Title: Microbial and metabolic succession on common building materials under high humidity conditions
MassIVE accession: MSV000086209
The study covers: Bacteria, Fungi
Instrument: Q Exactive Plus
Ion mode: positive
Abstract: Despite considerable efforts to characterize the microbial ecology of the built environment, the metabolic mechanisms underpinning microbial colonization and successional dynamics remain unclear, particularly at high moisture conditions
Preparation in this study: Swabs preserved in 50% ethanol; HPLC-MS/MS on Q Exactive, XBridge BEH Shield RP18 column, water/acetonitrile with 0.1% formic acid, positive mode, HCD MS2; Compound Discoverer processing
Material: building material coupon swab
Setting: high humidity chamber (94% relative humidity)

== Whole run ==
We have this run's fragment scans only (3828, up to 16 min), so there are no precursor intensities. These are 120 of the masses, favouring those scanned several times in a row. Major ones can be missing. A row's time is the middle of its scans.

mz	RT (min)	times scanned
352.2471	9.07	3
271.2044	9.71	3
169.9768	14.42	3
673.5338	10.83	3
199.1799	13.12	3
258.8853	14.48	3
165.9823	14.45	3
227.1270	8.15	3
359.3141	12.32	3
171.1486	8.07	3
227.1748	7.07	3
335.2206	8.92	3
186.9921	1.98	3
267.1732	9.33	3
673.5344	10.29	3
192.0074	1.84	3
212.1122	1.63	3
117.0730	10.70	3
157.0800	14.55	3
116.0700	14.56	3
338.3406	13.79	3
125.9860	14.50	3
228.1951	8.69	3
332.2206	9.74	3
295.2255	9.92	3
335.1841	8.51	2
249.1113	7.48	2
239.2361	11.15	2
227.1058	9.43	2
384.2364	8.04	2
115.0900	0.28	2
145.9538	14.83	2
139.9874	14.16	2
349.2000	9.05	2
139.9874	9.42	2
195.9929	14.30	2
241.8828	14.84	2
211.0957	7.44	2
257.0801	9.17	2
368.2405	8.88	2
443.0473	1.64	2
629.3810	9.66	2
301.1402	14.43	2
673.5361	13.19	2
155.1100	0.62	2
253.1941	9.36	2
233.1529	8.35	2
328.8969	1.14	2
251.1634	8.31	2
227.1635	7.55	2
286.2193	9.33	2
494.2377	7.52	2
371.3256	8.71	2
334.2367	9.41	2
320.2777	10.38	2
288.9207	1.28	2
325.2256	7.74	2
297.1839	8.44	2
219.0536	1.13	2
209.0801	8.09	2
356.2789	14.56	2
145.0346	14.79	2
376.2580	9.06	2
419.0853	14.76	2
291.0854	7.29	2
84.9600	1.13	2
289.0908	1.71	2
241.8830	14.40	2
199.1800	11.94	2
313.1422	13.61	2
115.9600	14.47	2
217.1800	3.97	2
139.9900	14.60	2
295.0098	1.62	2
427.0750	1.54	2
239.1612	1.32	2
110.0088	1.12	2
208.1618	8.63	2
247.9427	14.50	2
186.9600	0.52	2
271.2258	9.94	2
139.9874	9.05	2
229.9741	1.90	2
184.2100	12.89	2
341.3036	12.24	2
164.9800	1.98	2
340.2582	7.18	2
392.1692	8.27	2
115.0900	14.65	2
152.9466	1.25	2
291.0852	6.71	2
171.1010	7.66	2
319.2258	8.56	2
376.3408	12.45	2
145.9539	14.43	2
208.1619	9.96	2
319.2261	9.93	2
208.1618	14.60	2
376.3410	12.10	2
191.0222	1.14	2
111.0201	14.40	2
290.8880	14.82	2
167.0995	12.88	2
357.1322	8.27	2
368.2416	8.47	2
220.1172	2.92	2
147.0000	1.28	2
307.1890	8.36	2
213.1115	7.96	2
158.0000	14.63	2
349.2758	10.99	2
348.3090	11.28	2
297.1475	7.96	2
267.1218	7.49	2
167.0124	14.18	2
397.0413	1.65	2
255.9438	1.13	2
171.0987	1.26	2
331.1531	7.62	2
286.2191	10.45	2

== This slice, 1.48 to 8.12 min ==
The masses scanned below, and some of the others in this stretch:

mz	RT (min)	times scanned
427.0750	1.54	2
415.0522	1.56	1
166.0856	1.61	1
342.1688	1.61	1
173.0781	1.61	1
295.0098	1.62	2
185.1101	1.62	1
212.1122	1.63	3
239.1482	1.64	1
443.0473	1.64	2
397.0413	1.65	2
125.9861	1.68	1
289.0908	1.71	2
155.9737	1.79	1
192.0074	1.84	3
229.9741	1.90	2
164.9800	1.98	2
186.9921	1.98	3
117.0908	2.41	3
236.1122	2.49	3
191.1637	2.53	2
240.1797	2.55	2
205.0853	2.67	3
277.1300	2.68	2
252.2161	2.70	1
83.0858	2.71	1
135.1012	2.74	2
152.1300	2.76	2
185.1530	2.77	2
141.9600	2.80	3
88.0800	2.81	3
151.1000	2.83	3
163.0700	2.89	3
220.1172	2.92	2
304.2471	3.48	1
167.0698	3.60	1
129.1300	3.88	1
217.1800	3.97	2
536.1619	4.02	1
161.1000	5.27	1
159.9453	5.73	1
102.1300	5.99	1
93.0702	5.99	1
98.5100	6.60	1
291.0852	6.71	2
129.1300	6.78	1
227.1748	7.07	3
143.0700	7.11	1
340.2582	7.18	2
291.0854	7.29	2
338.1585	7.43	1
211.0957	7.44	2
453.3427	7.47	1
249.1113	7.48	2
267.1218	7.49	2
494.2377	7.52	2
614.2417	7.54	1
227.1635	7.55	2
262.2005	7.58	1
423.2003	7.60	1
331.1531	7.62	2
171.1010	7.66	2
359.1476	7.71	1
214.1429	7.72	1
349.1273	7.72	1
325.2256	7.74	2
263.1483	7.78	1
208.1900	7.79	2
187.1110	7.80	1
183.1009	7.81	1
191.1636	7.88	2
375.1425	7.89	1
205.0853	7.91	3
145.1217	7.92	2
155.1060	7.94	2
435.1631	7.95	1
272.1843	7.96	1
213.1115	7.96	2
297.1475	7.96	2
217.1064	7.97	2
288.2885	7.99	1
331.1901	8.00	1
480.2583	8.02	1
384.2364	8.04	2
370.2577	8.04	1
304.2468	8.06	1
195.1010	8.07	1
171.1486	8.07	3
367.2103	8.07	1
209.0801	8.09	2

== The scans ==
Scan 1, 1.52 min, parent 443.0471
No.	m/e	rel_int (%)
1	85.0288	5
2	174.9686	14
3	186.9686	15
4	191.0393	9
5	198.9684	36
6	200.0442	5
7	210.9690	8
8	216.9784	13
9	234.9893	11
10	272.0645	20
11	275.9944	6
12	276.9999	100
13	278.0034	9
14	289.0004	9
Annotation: Fragments with one fitting formula: 85.0288 C4H5O2+.

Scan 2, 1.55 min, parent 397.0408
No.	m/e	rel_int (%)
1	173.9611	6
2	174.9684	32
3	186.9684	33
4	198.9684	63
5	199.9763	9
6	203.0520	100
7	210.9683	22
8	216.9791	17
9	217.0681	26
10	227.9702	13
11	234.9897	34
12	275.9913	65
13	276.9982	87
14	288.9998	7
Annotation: Precursor loses C6H10O5 to 234.9897, C6H12O6 to 216.9791.

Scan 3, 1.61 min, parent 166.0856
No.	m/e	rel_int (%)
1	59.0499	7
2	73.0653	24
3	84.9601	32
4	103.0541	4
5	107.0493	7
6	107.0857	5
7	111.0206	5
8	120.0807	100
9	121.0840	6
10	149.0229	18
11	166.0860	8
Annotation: Likely Phenylalanine, NC(Cc1ccccc1)C(=O)O (C9H11NO2, [M+H]+).
Peak assignments:
- 59.0499 C3H7O+
- 73.0653 C4H9O+ (C5H3NO lost)
- 103.0541 C8H7+ (CH5NO2 lost)
- 107.0493 C7H7O+ (C2H5NO lost)
- 107.0857 C8H11+ (CHNO2 lost)
- 120.0807 C8H10N+ phenylalanine immonium
- 166.0860 C9H12NO2+ precursor
Candidates for C9H11NO2 [M+H]+, with the chance of each:
- Phenylalanine, NC(Cc1ccccc1)C(=O)O, p=0.86
- something else, p=0.14

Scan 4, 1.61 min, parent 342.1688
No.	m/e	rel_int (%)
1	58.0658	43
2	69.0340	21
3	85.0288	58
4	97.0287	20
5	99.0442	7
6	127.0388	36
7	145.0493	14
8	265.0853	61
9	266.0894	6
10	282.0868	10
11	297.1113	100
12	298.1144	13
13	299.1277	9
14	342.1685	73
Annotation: Precursor loses C2H7N to 297.1113. Candidate ion formulas, none certain: C20H24NO4+ 0.84. Assuming C20H24NO4+: fragments: 299.1277 C18H19O4+, 297.1113 C18H17O4+, 265.0853 C17H13O3+, 145.0493 C6H9O4+, 127.0388 C6H7O3+, 99.0442 C5H7O2+, 97.0287 C5H5O2+, 85.0288 C4H5O2+, 69.0340 C4H5O+, 58.0658 C3H8N+. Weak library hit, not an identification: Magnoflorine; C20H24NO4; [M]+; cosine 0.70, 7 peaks.

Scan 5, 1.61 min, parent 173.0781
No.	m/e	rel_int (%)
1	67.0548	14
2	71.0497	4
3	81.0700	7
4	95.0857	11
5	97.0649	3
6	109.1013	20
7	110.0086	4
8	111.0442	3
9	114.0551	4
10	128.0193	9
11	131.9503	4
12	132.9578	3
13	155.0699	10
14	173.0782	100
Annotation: Tentative composition C6H14NaO4+. A better scan would help confirm this.

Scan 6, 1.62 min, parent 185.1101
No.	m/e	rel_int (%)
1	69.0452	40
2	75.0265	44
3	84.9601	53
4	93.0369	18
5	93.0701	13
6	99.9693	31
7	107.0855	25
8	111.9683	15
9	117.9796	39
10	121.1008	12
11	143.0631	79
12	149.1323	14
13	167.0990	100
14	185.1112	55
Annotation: Precursor loses H2O to 167.0990, C3H6 to 143.0631. Fragments with one fitting formula: 149.1323 C11H17+, 121.1008 C9H13+, 107.0855 C8H11+, 93.0701 C7H9+, 69.0452 C3H5N2+.

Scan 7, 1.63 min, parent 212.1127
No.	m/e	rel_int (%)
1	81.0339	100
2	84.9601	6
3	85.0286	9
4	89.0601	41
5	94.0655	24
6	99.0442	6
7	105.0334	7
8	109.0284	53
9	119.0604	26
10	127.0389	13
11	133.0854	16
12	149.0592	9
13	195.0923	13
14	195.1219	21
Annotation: Fragments with one fitting formula: 89.0601 C4H9O2+, 81.0339 C5H5O+. Candidate ion formulas, none certain: C7H18NO6+ 0.45. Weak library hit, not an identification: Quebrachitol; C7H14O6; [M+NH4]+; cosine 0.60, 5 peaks.

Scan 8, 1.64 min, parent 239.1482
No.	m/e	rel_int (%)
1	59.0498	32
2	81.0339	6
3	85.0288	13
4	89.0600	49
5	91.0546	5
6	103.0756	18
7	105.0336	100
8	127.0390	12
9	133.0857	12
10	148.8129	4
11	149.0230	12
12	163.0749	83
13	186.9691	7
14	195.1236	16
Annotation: [M+H]+ of C10H22O6; best candidate, uncertain: pentaethylene glycol, OCCOCCOCCOCCOCCO.
Peak assignments:
- 59.0498 C3H7O+
- 81.0339 C5H5O+
- 85.0288 C4H5O2+
- 89.0600 C4H9O2+
- 91.0546 C7H7+
- 103.0756 C5H11O2+
- 105.0336 C7H5O+
- 127.0390 C6H7O3+
- 133.0857 C6H13O3+
- 195.1236 C8H19O5+ (C2H4O lost)
Candidates for C10H22O6 [M+H]+, with the chance of each:
- pentaethylene glycol, OCCOCCOCCOCCOCCO, p=0.51
- something else, p=0.49

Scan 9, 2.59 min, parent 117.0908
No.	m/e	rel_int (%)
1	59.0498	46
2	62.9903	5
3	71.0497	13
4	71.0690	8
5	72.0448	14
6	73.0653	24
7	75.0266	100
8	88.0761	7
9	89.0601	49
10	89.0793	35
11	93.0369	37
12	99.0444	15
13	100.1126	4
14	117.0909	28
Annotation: C6H13O2+; most likely C6H12O2 as [M+H]+. No structure assigned. Much of the strong signal is not assigned to this ion.

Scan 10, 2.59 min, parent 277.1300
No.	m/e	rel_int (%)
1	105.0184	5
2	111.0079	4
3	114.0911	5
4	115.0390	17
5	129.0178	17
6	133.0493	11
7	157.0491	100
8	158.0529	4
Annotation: Fragments with one fitting formula: 115.0390 C5H7O3+, 105.0184 C3H5O4+.

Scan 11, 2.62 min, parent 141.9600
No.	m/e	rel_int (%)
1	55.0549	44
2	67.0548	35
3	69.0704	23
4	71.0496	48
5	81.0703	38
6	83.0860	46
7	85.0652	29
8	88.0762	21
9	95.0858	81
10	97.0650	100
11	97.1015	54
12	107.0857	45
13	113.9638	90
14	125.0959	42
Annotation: No confident match or formula.

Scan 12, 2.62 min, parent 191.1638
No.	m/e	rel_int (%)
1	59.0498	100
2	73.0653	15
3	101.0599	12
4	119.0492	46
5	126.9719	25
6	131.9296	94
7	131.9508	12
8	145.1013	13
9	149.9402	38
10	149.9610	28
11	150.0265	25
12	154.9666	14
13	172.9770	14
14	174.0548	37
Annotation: C10H23O3+; most likely C10H22O3 as [M+H]+. No structure assigned. Much of the strong signal is not assigned to this ion.

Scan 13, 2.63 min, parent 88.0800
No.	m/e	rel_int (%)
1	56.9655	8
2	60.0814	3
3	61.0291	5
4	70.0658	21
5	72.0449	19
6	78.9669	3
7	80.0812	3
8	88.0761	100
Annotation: No annotation.

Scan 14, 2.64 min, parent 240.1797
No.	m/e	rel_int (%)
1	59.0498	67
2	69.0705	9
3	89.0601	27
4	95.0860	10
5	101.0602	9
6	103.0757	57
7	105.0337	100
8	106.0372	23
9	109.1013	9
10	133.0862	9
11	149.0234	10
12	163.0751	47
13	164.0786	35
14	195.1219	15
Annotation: Ion formula C10H26NO5+; adduct and structure open.

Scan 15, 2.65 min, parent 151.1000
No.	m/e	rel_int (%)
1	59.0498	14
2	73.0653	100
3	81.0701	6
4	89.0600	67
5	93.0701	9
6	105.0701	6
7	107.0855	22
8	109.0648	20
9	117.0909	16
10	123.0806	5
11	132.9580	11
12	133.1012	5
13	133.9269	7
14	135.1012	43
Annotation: Fragments with one fitting formula: 107.0855 C8H11+, 105.0701 C8H9+, 93.0701 C7H9+, 81.0701 C6H9+.

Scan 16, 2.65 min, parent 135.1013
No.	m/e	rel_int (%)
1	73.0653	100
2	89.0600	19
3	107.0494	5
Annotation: Likely 2-(2-Ethoxyethoxy)ethanol, CCOCCOCCO (C6H14O3, [M+H]+). Class: Organooxygen compounds.
Peak assignments:
- 73.0653 C4H9O+ from *CCOCC
- 89.0600 C4H9O2+ (C2H6O lost)
Candidates for C6H14O3 [M+H]+, with the chance of each:
- 2-(2-Ethoxyethoxy)ethanol, CCOCCOCCO, p=0.80
- something else, p=0.20

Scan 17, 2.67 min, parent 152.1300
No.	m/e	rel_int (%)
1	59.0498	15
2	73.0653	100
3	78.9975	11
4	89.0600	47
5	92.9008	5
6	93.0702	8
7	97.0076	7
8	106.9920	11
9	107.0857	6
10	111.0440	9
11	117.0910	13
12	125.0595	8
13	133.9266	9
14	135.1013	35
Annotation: Fragments with one fitting formula: 107.0857 C8H11+, 93.0702 C7H9+.

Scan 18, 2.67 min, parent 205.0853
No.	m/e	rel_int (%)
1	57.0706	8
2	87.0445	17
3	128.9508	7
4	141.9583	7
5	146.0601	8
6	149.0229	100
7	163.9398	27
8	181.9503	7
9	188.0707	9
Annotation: Tentatively Monobutyl phthalate, CCCCOC(=O)c1ccccc1C(=O)O or a related isomer (C12H14O4, [M+H-H2O]+). Class: Benzene and substituted derivatives.
Peak assignments:
- 57.0706 C4H9+
- 87.0445 C4H7O2+
- 149.0229 C8H5O3+ (C4H8 lost)
Candidates for C12H14O4 [M+H-H2O]+, with the chance of each:
- Monobutyl phthalate, CCCCOC(=O)c1ccccc1C(=O)O, p=0.30
- something else, p=0.70

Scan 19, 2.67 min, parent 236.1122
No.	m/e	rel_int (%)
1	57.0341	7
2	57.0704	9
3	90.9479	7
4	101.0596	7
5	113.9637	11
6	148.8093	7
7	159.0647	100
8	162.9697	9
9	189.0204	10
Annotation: Likely triacetin, CC(=O)OCC(COC(C)=O)OC(C)=O (C9H14O6, [M+NH4]+).
Peak assignments:
- 57.0341 C3H5O+
- 57.0704 C4H9+
- 101.0596 C5H9O2+
- 159.0647 C7H11O4+ (C2H7NO2 lost)
Candidates for C9H14O6 [M+NH4]+, with the chance of each:
- triacetin, CC(=O)OCC(COC(C)=O)OC(C)=O, p=0.73
- 1,1-diacetyloxypropan-2-yl acetate, CC(=O)OC(C)C(OC(C)=O)OC(C)=O, p=0.08
- something else, p=0.19

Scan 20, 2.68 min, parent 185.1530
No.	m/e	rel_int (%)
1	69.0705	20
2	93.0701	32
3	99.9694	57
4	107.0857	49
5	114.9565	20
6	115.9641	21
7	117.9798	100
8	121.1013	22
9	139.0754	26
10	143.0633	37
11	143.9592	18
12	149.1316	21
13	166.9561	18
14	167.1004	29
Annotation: C11H21O2+; most likely C11H20O2 as [M+H]+. No structure assigned. Much of the strong signal is not assigned to this ion.

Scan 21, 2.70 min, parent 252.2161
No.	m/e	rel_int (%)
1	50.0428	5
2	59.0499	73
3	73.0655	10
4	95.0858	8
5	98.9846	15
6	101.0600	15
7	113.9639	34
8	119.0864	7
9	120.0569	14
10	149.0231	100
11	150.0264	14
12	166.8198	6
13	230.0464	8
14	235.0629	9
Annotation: Unknown.

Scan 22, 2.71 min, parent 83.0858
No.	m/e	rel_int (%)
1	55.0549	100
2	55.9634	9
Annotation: C6H11+; most likely C6H12O as [M+H-H2O]+. No structure assigned. A better scan would help confirm this.
Peak assignments:
- 55.0549 C4H7+ (C2H4 lost)
Candidates for C6H12O [M+H-H2O]+, with the chance of each:
- 3-Hexen-1-ol, CCC=CCCO, p=0.19
- 1-hexen-3-ol, C=CC(O)CCC, p=0.08
- Cyclohexanol, OC1CCCCC1, p=0.05
- 3-Methyl-1-penten-3-ol, C=CC(C)(O)CC, p=0.03
- something else, p=0.65

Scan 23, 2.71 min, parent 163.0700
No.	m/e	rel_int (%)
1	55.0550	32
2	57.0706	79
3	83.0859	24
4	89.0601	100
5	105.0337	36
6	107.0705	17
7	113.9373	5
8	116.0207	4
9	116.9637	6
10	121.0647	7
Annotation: Fragments with one fitting formula: 107.0705 C4H11O3+, 89.0601 C4H9O2+.

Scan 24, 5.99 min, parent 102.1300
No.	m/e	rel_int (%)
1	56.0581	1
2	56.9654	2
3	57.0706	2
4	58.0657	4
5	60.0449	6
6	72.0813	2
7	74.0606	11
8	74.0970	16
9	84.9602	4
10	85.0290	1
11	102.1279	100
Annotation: C6H16N+; most likely C6H15N as [M+H]+. No structure assigned. Class: Organonitrogen compounds.
Peak assignments:
- 57.0706 C4H9+ (C2H7N lost)
- 58.0657 C3H8N+ (C3H8 lost)
- 72.0813 C4H10N+ (C2H6 lost)
- 74.0970 C4H12N+ (C2H4 lost)
- 102.1279 C6H16N+ precursor
Candidates for C6H15N [M+H]+, with the chance of each:
- Triethylamine, CCN(CC)CC, p=0.14
- hexylamine, CCCCCCN, p=0.09
- methanidyl(pentan-2-yl)azanium, [CH2-][NH2+]C(C)CCC, p=0.06
- something else, p=0.71

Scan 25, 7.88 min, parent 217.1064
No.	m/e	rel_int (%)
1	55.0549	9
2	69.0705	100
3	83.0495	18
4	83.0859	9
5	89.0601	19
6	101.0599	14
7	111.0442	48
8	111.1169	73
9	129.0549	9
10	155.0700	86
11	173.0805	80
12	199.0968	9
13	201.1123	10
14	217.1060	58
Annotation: C10H17O5+; most likely C10H16O5 as [M+H]+. No structure assigned.
Peak assignments:
- 55.0549 C4H7+
- 69.0705 C5H9+
- 83.0495 C5H7O+
- 83.0859 C6H11+
- 89.0601 C4H9O2+
- 101.0599 C5H9O2+
- 111.0442 C6H7O2+
- 111.1169 C8H15+
- 129.0549 C6H9O3+ (C4H8O2 lost)
- 155.0700 C8H11O3+ (C2H6O2 lost)
- 173.0805 C8H13O4+ (C2H4O lost)
- 199.0968 C10H15O4+ (H2O lost)
- 217.1060 C10H17O5+ precursor

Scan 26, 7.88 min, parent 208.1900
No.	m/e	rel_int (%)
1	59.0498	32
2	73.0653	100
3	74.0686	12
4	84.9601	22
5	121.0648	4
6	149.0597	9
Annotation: C10H26NO3+; most likely C10H22O3 as [M+NH4]+. No structure assigned. Class: Organooxygen compounds.
Peak assignments:
- 59.0498 C3H7O+
- 73.0653 C4H9O+

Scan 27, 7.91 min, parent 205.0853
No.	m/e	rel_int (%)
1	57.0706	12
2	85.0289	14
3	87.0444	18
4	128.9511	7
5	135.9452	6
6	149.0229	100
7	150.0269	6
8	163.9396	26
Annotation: Tentatively Monobutyl phthalate, CCCCOC(=O)c1ccccc1C(=O)O or a related isomer (C12H14O4, [M+H-H2O]+). Class: Benzene and substituted derivatives.
Peak assignments:
- 57.0706 C4H9+
- 85.0289 C4H5O2+
- 87.0444 C4H7O2+
- 149.0229 C8H5O3+ (C4H8 lost)
Candidates for C12H14O4 [M+H-H2O]+, with the chance of each:
- Monobutyl phthalate, CCCCOC(=O)c1ccccc1C(=O)O, p=0.30
- something else, p=0.70

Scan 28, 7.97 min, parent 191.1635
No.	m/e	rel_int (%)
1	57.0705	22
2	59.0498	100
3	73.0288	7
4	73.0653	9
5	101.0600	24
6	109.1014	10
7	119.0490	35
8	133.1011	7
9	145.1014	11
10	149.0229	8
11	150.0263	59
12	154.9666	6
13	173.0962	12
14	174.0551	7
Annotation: Tentative composition C10H23O3+.
Peak assignments:
- 57.0705 C4H9+
- 59.0498 C3H7O+
- 73.0288 C3H5O2+
- 73.0653 C4H9O+
- 101.0600 C5H9O2+
- 109.1014 C8H13+
Candidates for C10H22O3 [M+H]+, with the chance of each:
- 1-(1-butoxypropan-2-yloxy)propan-2-ol, CCCCOCC(C)OCC(C)O, p=0.27
- something else, p=0.73

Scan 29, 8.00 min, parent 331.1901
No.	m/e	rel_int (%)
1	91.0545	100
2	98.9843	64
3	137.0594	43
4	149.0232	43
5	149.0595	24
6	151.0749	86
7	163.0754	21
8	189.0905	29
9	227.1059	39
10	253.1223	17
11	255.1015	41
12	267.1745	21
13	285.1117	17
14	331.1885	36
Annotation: [M+H]+ of C20H26O4; best candidate, uncertain: dihydroguaiaretic acid, COc1cc(CC(C)C(C)Cc2ccc(O)c(OC)c2)ccc1O.
Peak assignments:
- 91.0545 C7H7+
- 137.0594 C8H9O2+
- 149.0232 C8H5O3+
- 149.0595 C9H9O2+
- 151.0749 C9H11O2+
- 163.0754 C10H11O2+
- 189.0905 C12H13O2+
- 227.1059 C15H15O2+
- 253.1223 C17H17O2+
- 267.1745 C19H23O+ (CH2O2 + H2O lost)
- 331.1885 C20H27O4+ precursor
Candidates for C20H26O4 [M+H]+, with the chance of each:
- dihydroguaiaretic acid, COc1cc(CC(C)C(C)Cc2ccc(O)c(OC)c2)ccc1O, p=0.67
- COc1cc2c(cc1O)C1CCC3(C)C(OC=O)CCC3C1CC2, p=0.04
- 1-(4-hydroxy-3-methoxyphenyl)-7-phenylheptane-3,5-diol, COc1cc(CCC(O)CC(O)CCc2ccccc2)ccc1O, p=0.03
- something else, p=0.26

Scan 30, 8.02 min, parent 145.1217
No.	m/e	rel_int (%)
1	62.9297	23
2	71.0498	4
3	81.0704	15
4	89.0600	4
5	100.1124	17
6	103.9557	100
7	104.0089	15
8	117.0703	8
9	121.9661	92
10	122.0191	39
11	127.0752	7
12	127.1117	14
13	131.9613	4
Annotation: C8H17O2+; most likely C8H16O2 as [M+H]+. No structure assigned. Much of the strong signal is not assigned to this ion.

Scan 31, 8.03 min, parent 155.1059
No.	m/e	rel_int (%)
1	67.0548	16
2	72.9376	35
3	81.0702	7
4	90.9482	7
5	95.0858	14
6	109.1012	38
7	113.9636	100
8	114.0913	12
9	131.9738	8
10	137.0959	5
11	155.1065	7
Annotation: C9H15O2+; most likely C9H14O2 as [M+H]+. No structure assigned. Much of the strong signal is not assigned to this ion.

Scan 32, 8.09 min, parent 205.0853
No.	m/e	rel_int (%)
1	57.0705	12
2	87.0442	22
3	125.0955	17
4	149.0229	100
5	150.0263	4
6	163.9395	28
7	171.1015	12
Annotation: [M+H-H2O]+ of C12H14O4; best candidate, uncertain: Monobutyl phthalate, CCCCOC(=O)c1ccccc1C(=O)O.
Peak assignments:
- 57.0705 C4H9+
- 87.0442 C4H7O2+
- 149.0229 C8H5O3+ (C4H8 lost)
Candidates for C12H14O4 [M+H-H2O]+, with the chance of each:
- Monobutyl phthalate, CCCCOC(=O)c1ccccc1C(=O)O, p=0.63
- something else, p=0.37

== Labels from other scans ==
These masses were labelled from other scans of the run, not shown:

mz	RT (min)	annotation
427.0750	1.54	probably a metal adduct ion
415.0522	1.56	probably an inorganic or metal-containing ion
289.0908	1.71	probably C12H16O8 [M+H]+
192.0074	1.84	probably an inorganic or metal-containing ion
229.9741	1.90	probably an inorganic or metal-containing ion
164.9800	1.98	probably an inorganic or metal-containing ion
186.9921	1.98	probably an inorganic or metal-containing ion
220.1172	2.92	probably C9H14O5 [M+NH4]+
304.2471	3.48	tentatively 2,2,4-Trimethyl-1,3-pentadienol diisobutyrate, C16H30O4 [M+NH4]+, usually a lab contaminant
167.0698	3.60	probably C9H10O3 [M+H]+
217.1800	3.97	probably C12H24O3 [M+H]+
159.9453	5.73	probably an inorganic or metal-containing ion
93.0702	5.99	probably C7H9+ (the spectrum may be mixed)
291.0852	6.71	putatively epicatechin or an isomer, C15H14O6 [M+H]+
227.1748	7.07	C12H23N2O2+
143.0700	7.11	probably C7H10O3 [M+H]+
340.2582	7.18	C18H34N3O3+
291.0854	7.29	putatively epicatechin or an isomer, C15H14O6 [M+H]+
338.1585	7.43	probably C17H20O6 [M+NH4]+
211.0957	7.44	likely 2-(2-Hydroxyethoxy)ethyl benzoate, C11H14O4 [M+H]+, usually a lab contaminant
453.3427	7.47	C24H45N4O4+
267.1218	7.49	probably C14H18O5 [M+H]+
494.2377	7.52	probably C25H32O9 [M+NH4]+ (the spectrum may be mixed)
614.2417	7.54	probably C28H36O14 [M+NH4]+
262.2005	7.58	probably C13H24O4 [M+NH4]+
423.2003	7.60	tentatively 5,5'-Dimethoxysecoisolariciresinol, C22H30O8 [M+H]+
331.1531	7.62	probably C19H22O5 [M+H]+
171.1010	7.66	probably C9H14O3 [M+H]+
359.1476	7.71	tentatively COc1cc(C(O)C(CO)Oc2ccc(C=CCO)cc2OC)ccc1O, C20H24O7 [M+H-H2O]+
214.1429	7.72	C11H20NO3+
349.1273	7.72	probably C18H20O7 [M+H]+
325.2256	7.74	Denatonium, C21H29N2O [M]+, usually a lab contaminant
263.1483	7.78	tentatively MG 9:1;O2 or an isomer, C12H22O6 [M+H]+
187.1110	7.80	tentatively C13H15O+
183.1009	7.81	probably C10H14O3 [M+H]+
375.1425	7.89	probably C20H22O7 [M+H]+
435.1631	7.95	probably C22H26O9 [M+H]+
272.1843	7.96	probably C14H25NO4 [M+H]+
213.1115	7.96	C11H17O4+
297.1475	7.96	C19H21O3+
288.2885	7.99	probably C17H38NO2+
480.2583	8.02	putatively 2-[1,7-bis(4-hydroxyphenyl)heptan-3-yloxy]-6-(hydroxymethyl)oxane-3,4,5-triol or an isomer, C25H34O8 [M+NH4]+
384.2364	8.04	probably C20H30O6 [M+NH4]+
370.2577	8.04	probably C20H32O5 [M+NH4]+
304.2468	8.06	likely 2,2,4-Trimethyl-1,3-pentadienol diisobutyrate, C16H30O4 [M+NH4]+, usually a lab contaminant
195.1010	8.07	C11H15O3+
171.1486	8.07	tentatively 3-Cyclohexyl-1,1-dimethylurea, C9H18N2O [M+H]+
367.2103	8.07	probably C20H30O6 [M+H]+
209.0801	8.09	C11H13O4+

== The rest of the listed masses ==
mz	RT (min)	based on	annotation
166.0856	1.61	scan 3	likely Phenylalanine, C9H11NO2 [M+H]+
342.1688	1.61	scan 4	unknown
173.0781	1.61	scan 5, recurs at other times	tentatively C6H14NaO4+ (perhaps background, or a peak's tail)
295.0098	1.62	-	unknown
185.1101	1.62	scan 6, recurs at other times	unknown (perhaps background, or a peak's tail)
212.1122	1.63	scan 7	unknown
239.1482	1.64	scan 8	tentatively pentaethylene glycol, C10H22O6 [M+H]+, usually a lab contaminant
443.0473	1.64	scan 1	unknown
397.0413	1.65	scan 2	unknown
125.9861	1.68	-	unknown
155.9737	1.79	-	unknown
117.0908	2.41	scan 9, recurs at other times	probably C6H12O2 [M+H]+ (the spectrum may be mixed) (perhaps background, or a peak's tail)
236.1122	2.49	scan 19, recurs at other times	likely triacetin, C9H14O6 [M+NH4]+ (perhaps background, or a peak's tail)
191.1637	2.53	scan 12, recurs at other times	probably C10H22O3 [M+H]+ (the spectrum may be mixed) (perhaps background, or a peak's tail)
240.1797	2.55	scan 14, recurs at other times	probably C10H26NO5+ (perhaps background, or a peak's tail)
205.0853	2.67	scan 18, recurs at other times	tentatively Monobutyl phthalate or an isomer, C12H14O4 [M+H-H2O]+, usually a lab contaminant (perhaps background, or a peak's tail)
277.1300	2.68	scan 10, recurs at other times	unknown (perhaps background, or a peak's tail)
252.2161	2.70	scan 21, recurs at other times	unknown (perhaps background, or a peak's tail)
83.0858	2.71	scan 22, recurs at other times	probably C6H12O [M+H-H2O]+ (perhaps background, or a peak's tail)
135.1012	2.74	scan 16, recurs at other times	likely 2-(2-Ethoxyethoxy)ethanol, C6H14O3 [M+H]+, usually a lab contaminant (perhaps background, or a peak's tail)
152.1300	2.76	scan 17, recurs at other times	unknown (perhaps background, or a peak's tail)
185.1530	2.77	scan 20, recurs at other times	probably C11H20O2 [M+H]+ (the spectrum may be mixed) (perhaps background, or a peak's tail)
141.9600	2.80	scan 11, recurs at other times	unknown (perhaps background, or a peak's tail)
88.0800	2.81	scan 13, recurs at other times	unknown (perhaps background, or a peak's tail)
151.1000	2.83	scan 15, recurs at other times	unknown (perhaps background, or a peak's tail)
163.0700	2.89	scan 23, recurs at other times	unknown (perhaps background, or a peak's tail)
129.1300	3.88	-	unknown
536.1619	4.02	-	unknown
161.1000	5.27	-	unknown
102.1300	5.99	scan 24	probably C6H15N [M+H]+
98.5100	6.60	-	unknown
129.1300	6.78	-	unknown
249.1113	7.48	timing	probably [M+H-H2O]+ of the molecule that gives 267.1218 (C14H18O5)
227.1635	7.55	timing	probably [M+H-H2O]+ of the molecule that gives 262.2005 (C13H24O4)
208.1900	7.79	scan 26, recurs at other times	probably C10H22O3 [M+NH4]+ (perhaps background, or a peak's tail)
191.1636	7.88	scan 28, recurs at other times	tentatively C10H23O3+ (perhaps background, or a peak's tail)
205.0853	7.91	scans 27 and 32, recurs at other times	tentatively Monobutyl phthalate or an isomer, C12H14O4 [M+H-H2O]+, usually a lab contaminant (perhaps background, or a peak's tail)
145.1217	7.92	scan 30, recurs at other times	probably C8H16O2 [M+H]+ (the spectrum may be mixed) (perhaps background, or a peak's tail)
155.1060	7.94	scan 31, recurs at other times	probably C9H14O2 [M+H]+ (the spectrum may be mixed) (perhaps background, or a peak's tail)
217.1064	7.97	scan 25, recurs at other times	probably C10H16O5 [M+H]+ (perhaps background, or a peak's tail)
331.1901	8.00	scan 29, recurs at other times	tentatively dihydroguaiaretic acid, C20H26O4 [M+H]+ (perhaps background, or a peak's tail)

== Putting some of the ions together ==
- At 7.49 min, 2 masses probably come from one molecule, C14H18O5: 267.1218 [M+H]+ and 249.1113 [M+H-H2O]+.
- At 7.58 min, 2 masses probably come from one molecule, C13H24O4: 262.2005 [M+NH4]+ and 227.1635 [M+H-H2O]+.